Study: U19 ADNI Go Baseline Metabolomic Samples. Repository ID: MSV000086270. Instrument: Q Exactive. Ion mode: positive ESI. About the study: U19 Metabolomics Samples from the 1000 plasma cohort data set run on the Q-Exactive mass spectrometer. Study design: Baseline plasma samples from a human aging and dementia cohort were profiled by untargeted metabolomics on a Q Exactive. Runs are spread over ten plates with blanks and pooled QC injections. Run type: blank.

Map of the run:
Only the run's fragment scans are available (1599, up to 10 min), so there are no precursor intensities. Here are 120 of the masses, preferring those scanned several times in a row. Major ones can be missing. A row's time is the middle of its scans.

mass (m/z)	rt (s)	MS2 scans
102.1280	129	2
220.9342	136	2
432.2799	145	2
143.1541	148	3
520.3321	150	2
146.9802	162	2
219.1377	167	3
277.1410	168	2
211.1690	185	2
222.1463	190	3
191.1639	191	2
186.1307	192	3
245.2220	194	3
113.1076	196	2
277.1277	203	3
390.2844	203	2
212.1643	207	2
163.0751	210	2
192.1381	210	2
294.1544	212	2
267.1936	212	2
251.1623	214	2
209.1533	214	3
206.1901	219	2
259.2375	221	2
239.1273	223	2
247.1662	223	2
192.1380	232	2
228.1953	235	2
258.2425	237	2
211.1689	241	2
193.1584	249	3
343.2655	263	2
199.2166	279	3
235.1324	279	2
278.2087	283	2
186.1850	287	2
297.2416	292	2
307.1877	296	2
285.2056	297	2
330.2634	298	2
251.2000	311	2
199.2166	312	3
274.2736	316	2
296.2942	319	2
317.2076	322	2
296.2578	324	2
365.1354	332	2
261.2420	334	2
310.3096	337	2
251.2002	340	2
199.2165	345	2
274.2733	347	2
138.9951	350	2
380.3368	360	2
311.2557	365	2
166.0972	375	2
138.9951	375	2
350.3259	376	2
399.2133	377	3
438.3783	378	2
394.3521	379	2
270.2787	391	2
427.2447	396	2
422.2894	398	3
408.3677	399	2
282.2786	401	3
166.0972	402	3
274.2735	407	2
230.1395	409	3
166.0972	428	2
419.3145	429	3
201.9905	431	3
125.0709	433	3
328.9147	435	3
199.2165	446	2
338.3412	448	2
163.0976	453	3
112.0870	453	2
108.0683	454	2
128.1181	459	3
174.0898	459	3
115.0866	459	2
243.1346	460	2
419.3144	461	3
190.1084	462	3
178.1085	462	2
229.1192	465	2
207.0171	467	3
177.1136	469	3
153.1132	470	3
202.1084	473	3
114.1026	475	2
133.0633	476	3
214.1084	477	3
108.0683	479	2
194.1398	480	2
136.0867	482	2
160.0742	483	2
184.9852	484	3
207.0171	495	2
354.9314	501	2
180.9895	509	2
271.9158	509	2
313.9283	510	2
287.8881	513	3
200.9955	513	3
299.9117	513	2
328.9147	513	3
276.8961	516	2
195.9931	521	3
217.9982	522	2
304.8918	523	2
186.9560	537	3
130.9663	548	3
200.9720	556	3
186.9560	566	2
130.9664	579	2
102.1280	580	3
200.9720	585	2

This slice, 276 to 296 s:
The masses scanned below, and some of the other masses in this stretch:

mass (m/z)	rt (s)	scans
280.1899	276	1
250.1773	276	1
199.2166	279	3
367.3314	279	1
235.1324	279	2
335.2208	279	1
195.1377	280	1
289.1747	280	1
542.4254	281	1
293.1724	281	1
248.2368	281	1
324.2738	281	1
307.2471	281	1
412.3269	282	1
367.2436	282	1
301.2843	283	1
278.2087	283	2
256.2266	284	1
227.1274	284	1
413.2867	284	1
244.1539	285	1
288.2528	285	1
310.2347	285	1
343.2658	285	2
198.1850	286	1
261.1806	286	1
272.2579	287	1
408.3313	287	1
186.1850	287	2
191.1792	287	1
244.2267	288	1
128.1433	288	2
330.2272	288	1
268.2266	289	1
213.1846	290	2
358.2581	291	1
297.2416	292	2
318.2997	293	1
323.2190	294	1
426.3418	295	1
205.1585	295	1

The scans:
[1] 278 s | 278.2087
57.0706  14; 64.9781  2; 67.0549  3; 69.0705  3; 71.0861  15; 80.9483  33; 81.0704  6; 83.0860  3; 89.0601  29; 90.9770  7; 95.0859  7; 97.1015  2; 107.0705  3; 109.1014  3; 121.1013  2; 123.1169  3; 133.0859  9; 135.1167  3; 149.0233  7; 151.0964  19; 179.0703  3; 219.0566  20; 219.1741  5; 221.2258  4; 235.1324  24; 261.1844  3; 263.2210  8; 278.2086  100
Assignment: Composition C15H29NNaO2+; not identified further. This ion alone may not settle the call.
Peak assignments:
  57.0706 = C4H9+
  67.0549 = C5H7+
  69.0705 = C5H9+
  71.0861 = C5H11+
  81.0704 = C6H9+
  83.0860 = C6H11+
  95.0859 = C7H11+
  97.1015 = C7H13+
  109.1014 = C8H13+
  121.1013 = C9H13+
  123.1169 = C9H15+
  135.1167 = C10H15+
  219.1741 = C15H23O+
  278.2086 = C15H29NNaO2+ (precursor)

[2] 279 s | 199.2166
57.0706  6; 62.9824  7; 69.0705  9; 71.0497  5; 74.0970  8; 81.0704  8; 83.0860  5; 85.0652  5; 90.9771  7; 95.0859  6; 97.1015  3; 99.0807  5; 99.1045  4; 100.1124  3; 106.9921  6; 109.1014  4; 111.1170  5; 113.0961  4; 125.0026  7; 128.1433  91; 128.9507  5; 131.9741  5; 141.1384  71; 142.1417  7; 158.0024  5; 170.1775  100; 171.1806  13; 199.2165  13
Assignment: Tentative composition C12H27N2+. The call may need more than this one scan.
Peak assignments:
  57.0706 = C4H9+
  69.0705 = C5H9+
  74.0970 = C4H12N+
  81.0704 = C6H9+
  83.0860 = C6H11+
  95.0859 = C7H11+
  109.1014 = C8H13+
  111.1170 = C8H15+ (loss of C4H12N2)
  128.1433 = C8H18N+ (loss of C4H9N)
  141.1384 = C8H17N2+ (loss of C4H10)
  199.2165 = C12H27N2+ (precursor)

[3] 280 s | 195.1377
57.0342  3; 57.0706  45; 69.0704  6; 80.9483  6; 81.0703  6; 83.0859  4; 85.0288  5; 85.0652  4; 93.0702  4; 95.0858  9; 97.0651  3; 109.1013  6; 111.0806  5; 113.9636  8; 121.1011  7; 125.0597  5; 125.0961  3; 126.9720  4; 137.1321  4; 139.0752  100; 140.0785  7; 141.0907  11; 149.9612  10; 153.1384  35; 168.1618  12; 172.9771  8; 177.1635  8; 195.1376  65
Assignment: Ion C12H19O2+, likely [M+H]+ of C12H18O2; structure open.
Peak assignments:
  57.0706 = C4H9+
  69.0704 = C5H9+
  81.0703 = C6H9+
  85.0288 = C4H5O2+
  93.0702 = C7H9+
  95.0858 = C7H11+
  109.1013 = C8H13+ (loss of C4H6O2)
  111.0806 = C7H11O+ (loss of C5H8O)
  121.1011 = C9H13+ (loss of C3H6O2)
  125.0597 = C7H9O2+ (loss of C5H10)
  139.0752 = C8H11O2+ (loss of C4H8)
  141.0907 = C8H13O2+ (loss of C4H6)
  195.1376 = C12H19O2+ (precursor)

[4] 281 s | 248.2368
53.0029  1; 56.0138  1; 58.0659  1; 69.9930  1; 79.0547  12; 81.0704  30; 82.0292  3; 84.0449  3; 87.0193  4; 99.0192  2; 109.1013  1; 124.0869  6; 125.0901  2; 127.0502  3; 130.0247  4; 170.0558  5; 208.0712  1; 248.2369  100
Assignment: Composition C17H30N+; not identified further.
Peak assignments:
  58.0659 = C3H8N+
  79.0547 = C6H7+
  81.0704 = C6H9+
  248.2369 = C17H30N+ (precursor)

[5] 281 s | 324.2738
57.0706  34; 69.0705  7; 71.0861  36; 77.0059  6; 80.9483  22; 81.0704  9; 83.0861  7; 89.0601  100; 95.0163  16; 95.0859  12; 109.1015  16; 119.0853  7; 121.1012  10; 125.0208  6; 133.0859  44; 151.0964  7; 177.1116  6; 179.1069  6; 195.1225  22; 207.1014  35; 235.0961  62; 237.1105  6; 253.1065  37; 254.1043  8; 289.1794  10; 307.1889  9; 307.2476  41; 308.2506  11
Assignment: Ion C16H38NO5+, likely [M+NH4]+ of C16H34O5; structure open. Likely class: Organooxygen compounds.
Peak assignments:
  57.0706 = C4H9+
  69.0705 = C5H9+
  71.0861 = C5H11+
  81.0704 = C6H9+
  83.0861 = C6H11+
  89.0601 = C4H9O2+
  95.0859 = C7H11+
  109.1015 = C8H13+
  119.0853 = C9H11+
  121.1012 = C9H13+
  133.0859 = C6H13O3+
  151.0964 = C6H15O4+
  177.1116 = C8H17O4+
  195.1225 = C8H19O5+
  307.2476 = C16H35O5+ (loss of NH3)
Candidates for C16H34O5 [M+NH4]+, with the chance of each:
  CCCCCCCCOCCOCCOCCOCCO, p=42%
  2-[2-[2-[2-(3-methylheptoxy)ethoxy]ethoxy]ethoxy]ethanol, CCCCC(C)CCOCCOCCOCCOCCO, p=3%
  something else, p=55%

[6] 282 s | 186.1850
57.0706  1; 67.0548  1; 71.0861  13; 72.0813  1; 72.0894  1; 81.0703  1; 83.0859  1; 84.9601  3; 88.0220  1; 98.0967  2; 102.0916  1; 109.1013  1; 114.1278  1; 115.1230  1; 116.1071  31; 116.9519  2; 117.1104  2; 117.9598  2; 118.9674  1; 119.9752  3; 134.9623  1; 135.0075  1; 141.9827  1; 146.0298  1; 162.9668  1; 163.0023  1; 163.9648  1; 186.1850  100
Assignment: Ion C11H24NO+, likely [M+H]+ of C11H23NO; structure open.
Peak assignments:
  57.0706 = C4H9+
  71.0861 = C5H11+
  72.0813 = C4H10N+
  81.0703 = C6H9+
  98.0967 = C6H12N+ (loss of C5H12O)
  102.0916 = C5H12NO+ (loss of C6H12)
  116.1071 = C6H14NO+ (loss of C5H10)
  186.1850 = C11H24NO+ (precursor)
Candidates for C11H23NO [M+H]+, with the chance of each:
  4-methyl-N-(2-methylbutyl)pentanamide, CCC(C)CNC(=O)CCC(C)C, p=18%
  CCC(C)CNC(=O)C(C)C(C)C (in silico), p=13%
  N-[(2S)-2-methylbutyl]hexanamide, CCCCCC(=O)NCC(C)CC, p=11%
  N-pentylhexanamide, CCCCCNC(=O)CCCCC, p=5%
  3-methyl-N-(2-methylbutyl)pentanamide, CCC(C)CNC(=O)CC(C)CC, p=3%
  something else, p=50%

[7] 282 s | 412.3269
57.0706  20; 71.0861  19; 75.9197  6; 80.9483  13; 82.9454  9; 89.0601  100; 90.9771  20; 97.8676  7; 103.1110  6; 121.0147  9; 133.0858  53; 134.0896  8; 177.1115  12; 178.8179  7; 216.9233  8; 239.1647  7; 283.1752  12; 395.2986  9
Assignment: By mass alone: 133.0858 C6H13O3+, 89.0601 C4H9O2+, 71.0861 C5H11+. Possible markers: 133.0858 (polyethylene glycol unit), 89.0601 (polyethylene glycol unit).

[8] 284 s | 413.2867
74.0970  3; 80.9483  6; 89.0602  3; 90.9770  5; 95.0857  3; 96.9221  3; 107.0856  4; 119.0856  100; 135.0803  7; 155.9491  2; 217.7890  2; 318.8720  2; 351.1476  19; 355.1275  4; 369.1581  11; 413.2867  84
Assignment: Ion C21H42NaO6+, likely [M+Na]+ of C21H42O6; structure open. This ion alone may not settle the call.
Peak assignments:
  107.0856 = C8H11+
  119.0856 = C9H11+
  135.0803 = C9H11O+
  413.2867 = C21H42NaO6+ (precursor)

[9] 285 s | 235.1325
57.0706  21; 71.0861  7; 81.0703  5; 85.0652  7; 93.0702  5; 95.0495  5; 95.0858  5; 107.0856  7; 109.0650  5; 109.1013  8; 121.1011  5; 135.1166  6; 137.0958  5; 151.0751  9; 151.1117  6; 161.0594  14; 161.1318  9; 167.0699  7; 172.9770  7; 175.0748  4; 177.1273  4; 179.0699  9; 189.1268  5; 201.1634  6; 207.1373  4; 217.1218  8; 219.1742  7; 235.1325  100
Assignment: Composition C14H19O3+; not identified further.
Peak assignments:
  57.0706 = C4H9+
  71.0861 = C5H11+
  81.0703 = C6H9+
  85.0652 = C5H9O+
  93.0702 = C7H9+
  95.0495 = C6H7O+
  95.0858 = C7H11+
  107.0856 = C8H11+
  109.0650 = C7H9O+
  109.1013 = C8H13+
  121.1011 = C9H13+
  135.1166 = C10H15+
  137.0958 = C9H13O+ (loss of C5H6O2)
  151.0751 = C9H11O2+ (loss of C5H8O)
  151.1117 = C10H15O+ (loss of C4H4O2)
  161.0594 = C10H9O2+ (loss of C4H10O)
  161.1318 = C12H17+ (loss of C2H2O3)
  167.0699 = C9H11O3+ (loss of C5H8)
  175.0748 = C11H11O2+ (loss of C3H8O)
  177.1273 = C12H17O+ (loss of C2H2O2)
  179.0699 = C10H11O3+ (loss of C4H8)
  189.1268 = C13H17O+ (loss of CH2O2)
  207.1373 = C13H19O2+ (loss of CO)
  217.1218 = C14H17O2+ (loss of H2O)
  235.1325 = C14H19O3+ (precursor)

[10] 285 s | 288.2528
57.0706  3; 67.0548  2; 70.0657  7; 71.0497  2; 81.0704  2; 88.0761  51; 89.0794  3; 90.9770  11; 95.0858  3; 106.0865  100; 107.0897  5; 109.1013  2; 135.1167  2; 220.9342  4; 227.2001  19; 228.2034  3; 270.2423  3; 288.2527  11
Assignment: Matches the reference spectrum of Lauryl diethanolamide. Formula C16H33NO3, ion [M+H]+, structure CCCCCCCCCCCC(=O)N(CCO)CCO. The spectrum does not place double bonds or branches. Compound class: Fatty Acyls.
Peak assignments:
  57.0706 = C4H9+
  67.0548 = C5H7+
  70.0657 = C4H8N+
  81.0704 = C6H9+
  88.0761 = C4H10NO+
  95.0858 = C7H11+
  106.0865 = C4H12NO2+
  109.1013 = C8H13+
  227.2001 = C14H27O2+ (loss of C2H7NO)
  270.2423 = C16H32NO2+ (loss of H2O)
  288.2527 = C16H34NO3+ (precursor)

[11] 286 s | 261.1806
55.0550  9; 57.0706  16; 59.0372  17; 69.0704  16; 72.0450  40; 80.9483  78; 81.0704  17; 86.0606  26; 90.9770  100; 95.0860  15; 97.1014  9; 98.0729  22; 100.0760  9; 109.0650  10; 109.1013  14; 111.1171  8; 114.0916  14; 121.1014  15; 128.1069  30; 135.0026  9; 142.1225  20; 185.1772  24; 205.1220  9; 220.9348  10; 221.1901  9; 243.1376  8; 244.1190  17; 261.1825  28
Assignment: Tentative composition C12H25N2O4+. This ion alone may not settle the call.
Peak assignments:
  55.0550 = C4H7+
  57.0706 = C4H9+
  69.0704 = C5H9+
  72.0450 = C3H6NO+
  81.0704 = C6H9+
  86.0606 = C4H8NO+
  95.0860 = C7H11+
  97.1014 = C7H13+
  100.0760 = C5H10NO+
  109.0650 = C7H9O+
  109.1013 = C8H13+
  111.1171 = C8H15+
  114.0916 = C6H12NO+
  121.1014 = C9H13+
  128.1069 = C7H14NO+
  142.1225 = C8H16NO+
  261.1825 = C12H25N2O4+ (precursor)

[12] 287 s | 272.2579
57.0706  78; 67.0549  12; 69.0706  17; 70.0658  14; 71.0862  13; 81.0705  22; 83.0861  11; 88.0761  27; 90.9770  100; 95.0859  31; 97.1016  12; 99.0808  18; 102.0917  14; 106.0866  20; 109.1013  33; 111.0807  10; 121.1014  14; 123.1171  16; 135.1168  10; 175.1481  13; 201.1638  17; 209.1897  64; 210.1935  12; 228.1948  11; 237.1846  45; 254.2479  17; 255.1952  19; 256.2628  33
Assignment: Composition C16H34NO2+; not identified further.
Peak assignments:
  57.0706 = C4H9+
  67.0549 = C5H7+
  69.0706 = C5H9+
  71.0862 = C5H11+
  81.0705 = C6H9+
  83.0861 = C6H11+
  95.0859 = C7H11+
  97.1016 = C7H13+
  99.0808 = C6H11O+
  109.1013 = C8H13+
  111.0807 = C7H11O+
  121.1014 = C9H13+
  123.1171 = C9H15+
  135.1168 = C10H15+
  209.1897 = C14H25O+
  254.2479 = C16H32NO+ (loss of H2O)

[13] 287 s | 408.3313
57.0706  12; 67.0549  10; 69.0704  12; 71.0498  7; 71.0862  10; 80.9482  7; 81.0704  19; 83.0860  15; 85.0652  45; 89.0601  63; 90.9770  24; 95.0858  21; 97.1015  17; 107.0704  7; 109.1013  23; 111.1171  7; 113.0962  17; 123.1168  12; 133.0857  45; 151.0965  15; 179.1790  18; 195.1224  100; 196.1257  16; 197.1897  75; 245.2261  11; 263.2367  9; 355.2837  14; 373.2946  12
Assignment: Comes out with scan 8, and the two masses fit one molecule, C21H42O6, as [M+Na]+ there and [M+NH4]+ here. So this ion is probably C21H46NO6+.
Peak assignments:
  57.0706 = C4H9+
  67.0549 = C5H7+
  69.0704 = C5H9+
  71.0498 = C4H7O+
  71.0862 = C5H11+
  81.0704 = C6H9+
  83.0860 = C6H11+
  85.0652 = C5H9O+
  95.0858 = C7H11+
  97.1015 = C7H13+
  107.0704 = C4H11O3+
  109.1013 = C8H13+
  111.1171 = C8H15+
  113.0962 = C7H13O+
  123.1168 = C9H15+
  151.0965 = C6H15O4+
  179.1790 = C13H23+
  195.1224 = C8H19O5+
  197.1897 = C13H25O+
  245.2261 = C18H29+
  263.2367 = C18H31O+
  373.2946 = C21H41O5+ (loss of H2O + NH3)

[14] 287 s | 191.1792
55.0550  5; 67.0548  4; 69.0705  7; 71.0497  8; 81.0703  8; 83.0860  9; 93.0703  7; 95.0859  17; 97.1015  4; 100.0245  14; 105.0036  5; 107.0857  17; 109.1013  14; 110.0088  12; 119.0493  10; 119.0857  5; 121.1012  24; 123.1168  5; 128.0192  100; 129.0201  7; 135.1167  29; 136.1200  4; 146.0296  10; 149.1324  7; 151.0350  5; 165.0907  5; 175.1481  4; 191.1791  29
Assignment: Tentative composition C14H23+.

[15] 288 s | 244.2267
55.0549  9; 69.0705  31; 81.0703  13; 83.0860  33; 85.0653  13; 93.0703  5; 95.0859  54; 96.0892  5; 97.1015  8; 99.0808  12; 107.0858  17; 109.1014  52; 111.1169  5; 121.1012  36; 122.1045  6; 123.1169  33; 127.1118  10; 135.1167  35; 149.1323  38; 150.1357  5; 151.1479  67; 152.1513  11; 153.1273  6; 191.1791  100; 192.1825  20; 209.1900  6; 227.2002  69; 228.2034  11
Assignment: Composition C14H30NO2+; not identified further.
Peak assignments:
  55.0549 = C4H7+
  69.0705 = C5H9+
  81.0703 = C6H9+
  83.0860 = C6H11+
  85.0653 = C5H9O+
  93.0703 = C7H9+
  95.0859 = C7H11+
  97.1015 = C7H13+
  99.0808 = C6H11O+
  107.0858 = C8H11+
  109.1014 = C8H13+
  111.1169 = C8H15+
  121.1012 = C9H13+
  123.1169 = C9H15+
  127.1118 = C8H15O+
  149.1323 = C11H17+
  151.1479 = C11H19+
  191.1791 = C14H23+ (loss of 2 H2O + NH3)
  209.1900 = C14H25O+ (loss of H2O + NH3)
  227.2002 = C14H27O2+ (loss of NH3)

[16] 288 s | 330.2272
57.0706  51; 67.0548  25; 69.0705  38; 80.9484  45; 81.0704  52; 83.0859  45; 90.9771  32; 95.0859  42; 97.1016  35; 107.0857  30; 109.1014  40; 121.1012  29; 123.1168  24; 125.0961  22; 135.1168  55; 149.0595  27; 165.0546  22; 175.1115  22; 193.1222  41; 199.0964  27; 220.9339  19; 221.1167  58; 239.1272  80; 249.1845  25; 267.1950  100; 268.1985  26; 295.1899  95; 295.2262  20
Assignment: Ion C17H32NO5+, likely [M+NH4]+ of C17H28O5; structure open.
Peak assignments:
  57.0706 = C4H9+
  67.0548 = C5H7+
  69.0705 = C5H9+
  81.0704 = C6H9+
  83.0859 = C6H11+
  95.0859 = C7H11+
  97.1016 = C7H13+
  107.0857 = C8H11+
  109.1014 = C8H13+
  121.1012 = C9H13+
  123.1168 = C9H15+
  125.0961 = C8H13O+
  135.1168 = C10H15+
  149.0595 = C9H9O2+
  165.0546 = C9H9O3+
  175.1115 = C12H15O+
  199.0964 = C10H15O4+
  249.1845 = C16H25O2+
  267.1950 = C16H27O3+ (loss of CH5NO2)
Candidates for C17H28O5 [M+NH4]+, with the chance of each:
  4-dodecanoyl-3-hydroxy-2-(hydroxymethyl)-2H-furan-5-one, CCCCCCCCCCCC(=O)C1=C(O)C(CO)OC1=O, p=19%
  something else, p=81%

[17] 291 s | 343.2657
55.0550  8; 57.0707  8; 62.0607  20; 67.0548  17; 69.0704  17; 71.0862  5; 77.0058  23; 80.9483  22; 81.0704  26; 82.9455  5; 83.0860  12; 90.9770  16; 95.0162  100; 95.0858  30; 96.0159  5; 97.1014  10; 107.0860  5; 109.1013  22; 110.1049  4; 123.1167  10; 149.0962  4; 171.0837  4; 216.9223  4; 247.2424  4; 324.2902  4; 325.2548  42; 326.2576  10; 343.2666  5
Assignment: Tentative composition C20H39O2S+.
Peak assignments:
  55.0550 = C4H7+
  57.0707 = C4H9+
  67.0548 = C5H7+
  69.0704 = C5H9+
  71.0862 = C5H11+
  77.0058 = C2H5OS+
  81.0704 = C6H9+
  83.0860 = C6H11+
  95.0162 = C2H7O2S+
  95.0858 = C7H11+
  97.1014 = C7H13+
  107.0860 = C8H11+
  109.1013 = C8H13+
  123.1167 = C9H15+
  149.0962 = C10H13O+
  247.2424 = C18H31+
  343.2666 = C20H39O2S+ (precursor)
Candidates for C20H38O2S [M+H]+, with the chance of each:
  CCCCCC=CCC=CCCCCCCCCS(=O)CCO (in silico), p=16%
  something else, p=84%

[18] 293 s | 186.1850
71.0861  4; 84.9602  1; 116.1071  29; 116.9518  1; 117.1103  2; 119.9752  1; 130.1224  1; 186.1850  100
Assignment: Ion C11H24NO+, likely [M+H]+ of C11H23NO; structure open.
Peak assignments:
  71.0861 = C5H11+
  116.1071 = C6H14NO+ (loss of C5H10)
  186.1850 = C11H24NO+ (precursor)
Candidates for C11H23NO [M+H]+, with the chance of each:
  CCC(C)CNC(=O)C(C)C(C)C (in silico), p=12%
  N-[(2S)-2-methylbutyl]hexanamide, CCCCCC(=O)NCC(C)CC, p=8%
  3-methyl-N-(2-methylbutyl)pentanamide, CCC(C)CNC(=O)CC(C)CC, p=8%
  N-pentylhexanamide, CCCCCNC(=O)CCCCC, p=7%
  something else, p=65%

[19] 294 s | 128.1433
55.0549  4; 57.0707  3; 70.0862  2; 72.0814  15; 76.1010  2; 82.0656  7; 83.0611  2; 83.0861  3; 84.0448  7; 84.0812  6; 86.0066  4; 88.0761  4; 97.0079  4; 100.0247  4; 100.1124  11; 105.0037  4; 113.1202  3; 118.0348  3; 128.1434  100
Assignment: Tentative composition C8H18N+.
Peak assignments:
  55.0549 = C4H7+ (loss of C4H11N)
  57.0707 = C4H9+ (loss of C4H9N)
  72.0814 = C4H10N+ (loss of C4H8)
  83.0861 = C6H11+ (loss of C2H7N)
  84.0812 = C5H10N+ (loss of C3H8)
  100.1124 = C6H14N+ (loss of C2H4)
  128.1434 = C8H18N+ (precursor)

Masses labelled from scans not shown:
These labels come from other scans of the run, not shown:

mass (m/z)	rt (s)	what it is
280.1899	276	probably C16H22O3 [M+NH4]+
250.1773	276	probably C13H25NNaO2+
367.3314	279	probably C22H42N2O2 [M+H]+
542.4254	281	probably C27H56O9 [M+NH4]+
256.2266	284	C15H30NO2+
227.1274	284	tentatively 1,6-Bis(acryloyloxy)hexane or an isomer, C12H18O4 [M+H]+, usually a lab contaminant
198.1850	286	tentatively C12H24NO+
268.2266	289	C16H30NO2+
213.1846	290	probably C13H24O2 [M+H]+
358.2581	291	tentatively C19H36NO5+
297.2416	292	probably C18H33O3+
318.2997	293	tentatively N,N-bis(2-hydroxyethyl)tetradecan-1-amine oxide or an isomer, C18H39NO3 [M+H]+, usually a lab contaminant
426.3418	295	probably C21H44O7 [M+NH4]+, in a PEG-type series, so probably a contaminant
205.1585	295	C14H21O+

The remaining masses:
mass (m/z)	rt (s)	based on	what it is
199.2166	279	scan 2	tentatively C12H27N2+
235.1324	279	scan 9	C14H19O3+
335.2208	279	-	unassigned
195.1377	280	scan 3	probably C12H18O2 [M+H]+
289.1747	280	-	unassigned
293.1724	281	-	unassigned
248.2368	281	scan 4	C17H30N+
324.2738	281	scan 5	probably C16H34O5 [M+NH4]+
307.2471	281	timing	probably [M+H]+ of the molecule that gives 324.2738 (C16H34O5)
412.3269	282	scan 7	unassigned
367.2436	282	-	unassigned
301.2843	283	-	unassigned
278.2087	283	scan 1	probably C15H29NNaO2+
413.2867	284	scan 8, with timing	probably [M+Na]+ of the molecule that gives 408.3313 (C21H42O6)
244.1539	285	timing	probably [M+NH4]+ of the molecule that gives 227.1274 (tentatively 1,6-Bis(acryloyloxy)hexane or an isomer), usually a lab contaminant
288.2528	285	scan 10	putatively Lauryl diethanolamide or an isomer, C16H33NO3 [M+H]+, usually a lab contaminant
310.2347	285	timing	probably [M+Na]+ of the molecule that gives 288.2528 (putatively Lauryl diethanolamide or an isomer), usually a lab contaminant
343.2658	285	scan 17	tentatively C20H39O2S+
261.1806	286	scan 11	tentatively C12H25N2O4+
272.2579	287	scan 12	C16H34NO2+
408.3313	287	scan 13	probably C21H42O6 [M+NH4]+
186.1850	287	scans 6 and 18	probably C11H23NO [M+H]+
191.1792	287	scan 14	tentatively C14H23+
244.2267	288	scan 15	C14H30NO2+, in a PEG-type series, so probably a contaminant
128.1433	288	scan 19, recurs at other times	tentatively C8H18N+ (perhaps background, or a peak's tail)
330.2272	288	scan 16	probably C17H28O5 [M+NH4]+
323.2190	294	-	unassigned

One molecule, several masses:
- At 281 s, 2 masses probably come from one molecule, C16H34O5: 324.2738 [M+NH4]+ and 307.2471 [M+H]+.
- At 284 s, 2 masses probably come from one molecule, tentatively 1,6-Bis(acryloyloxy)hexane or an isomer (C12H18O4), usually a lab contaminant: 227.1274 [M+H]+ and 244.1539 [M+NH4]+.
- At 285 s, 2 masses probably come from one molecule, putatively Lauryl diethanolamide or an isomer (C16H33NO3), usually a lab contaminant: 288.2528 [M+H]+ and 310.2347 [M+Na]+.
- At 287 s, 2 masses probably come from one molecule, C21H42O6: 408.3313 [M+NH4]+ and 413.2867 [M+Na]+.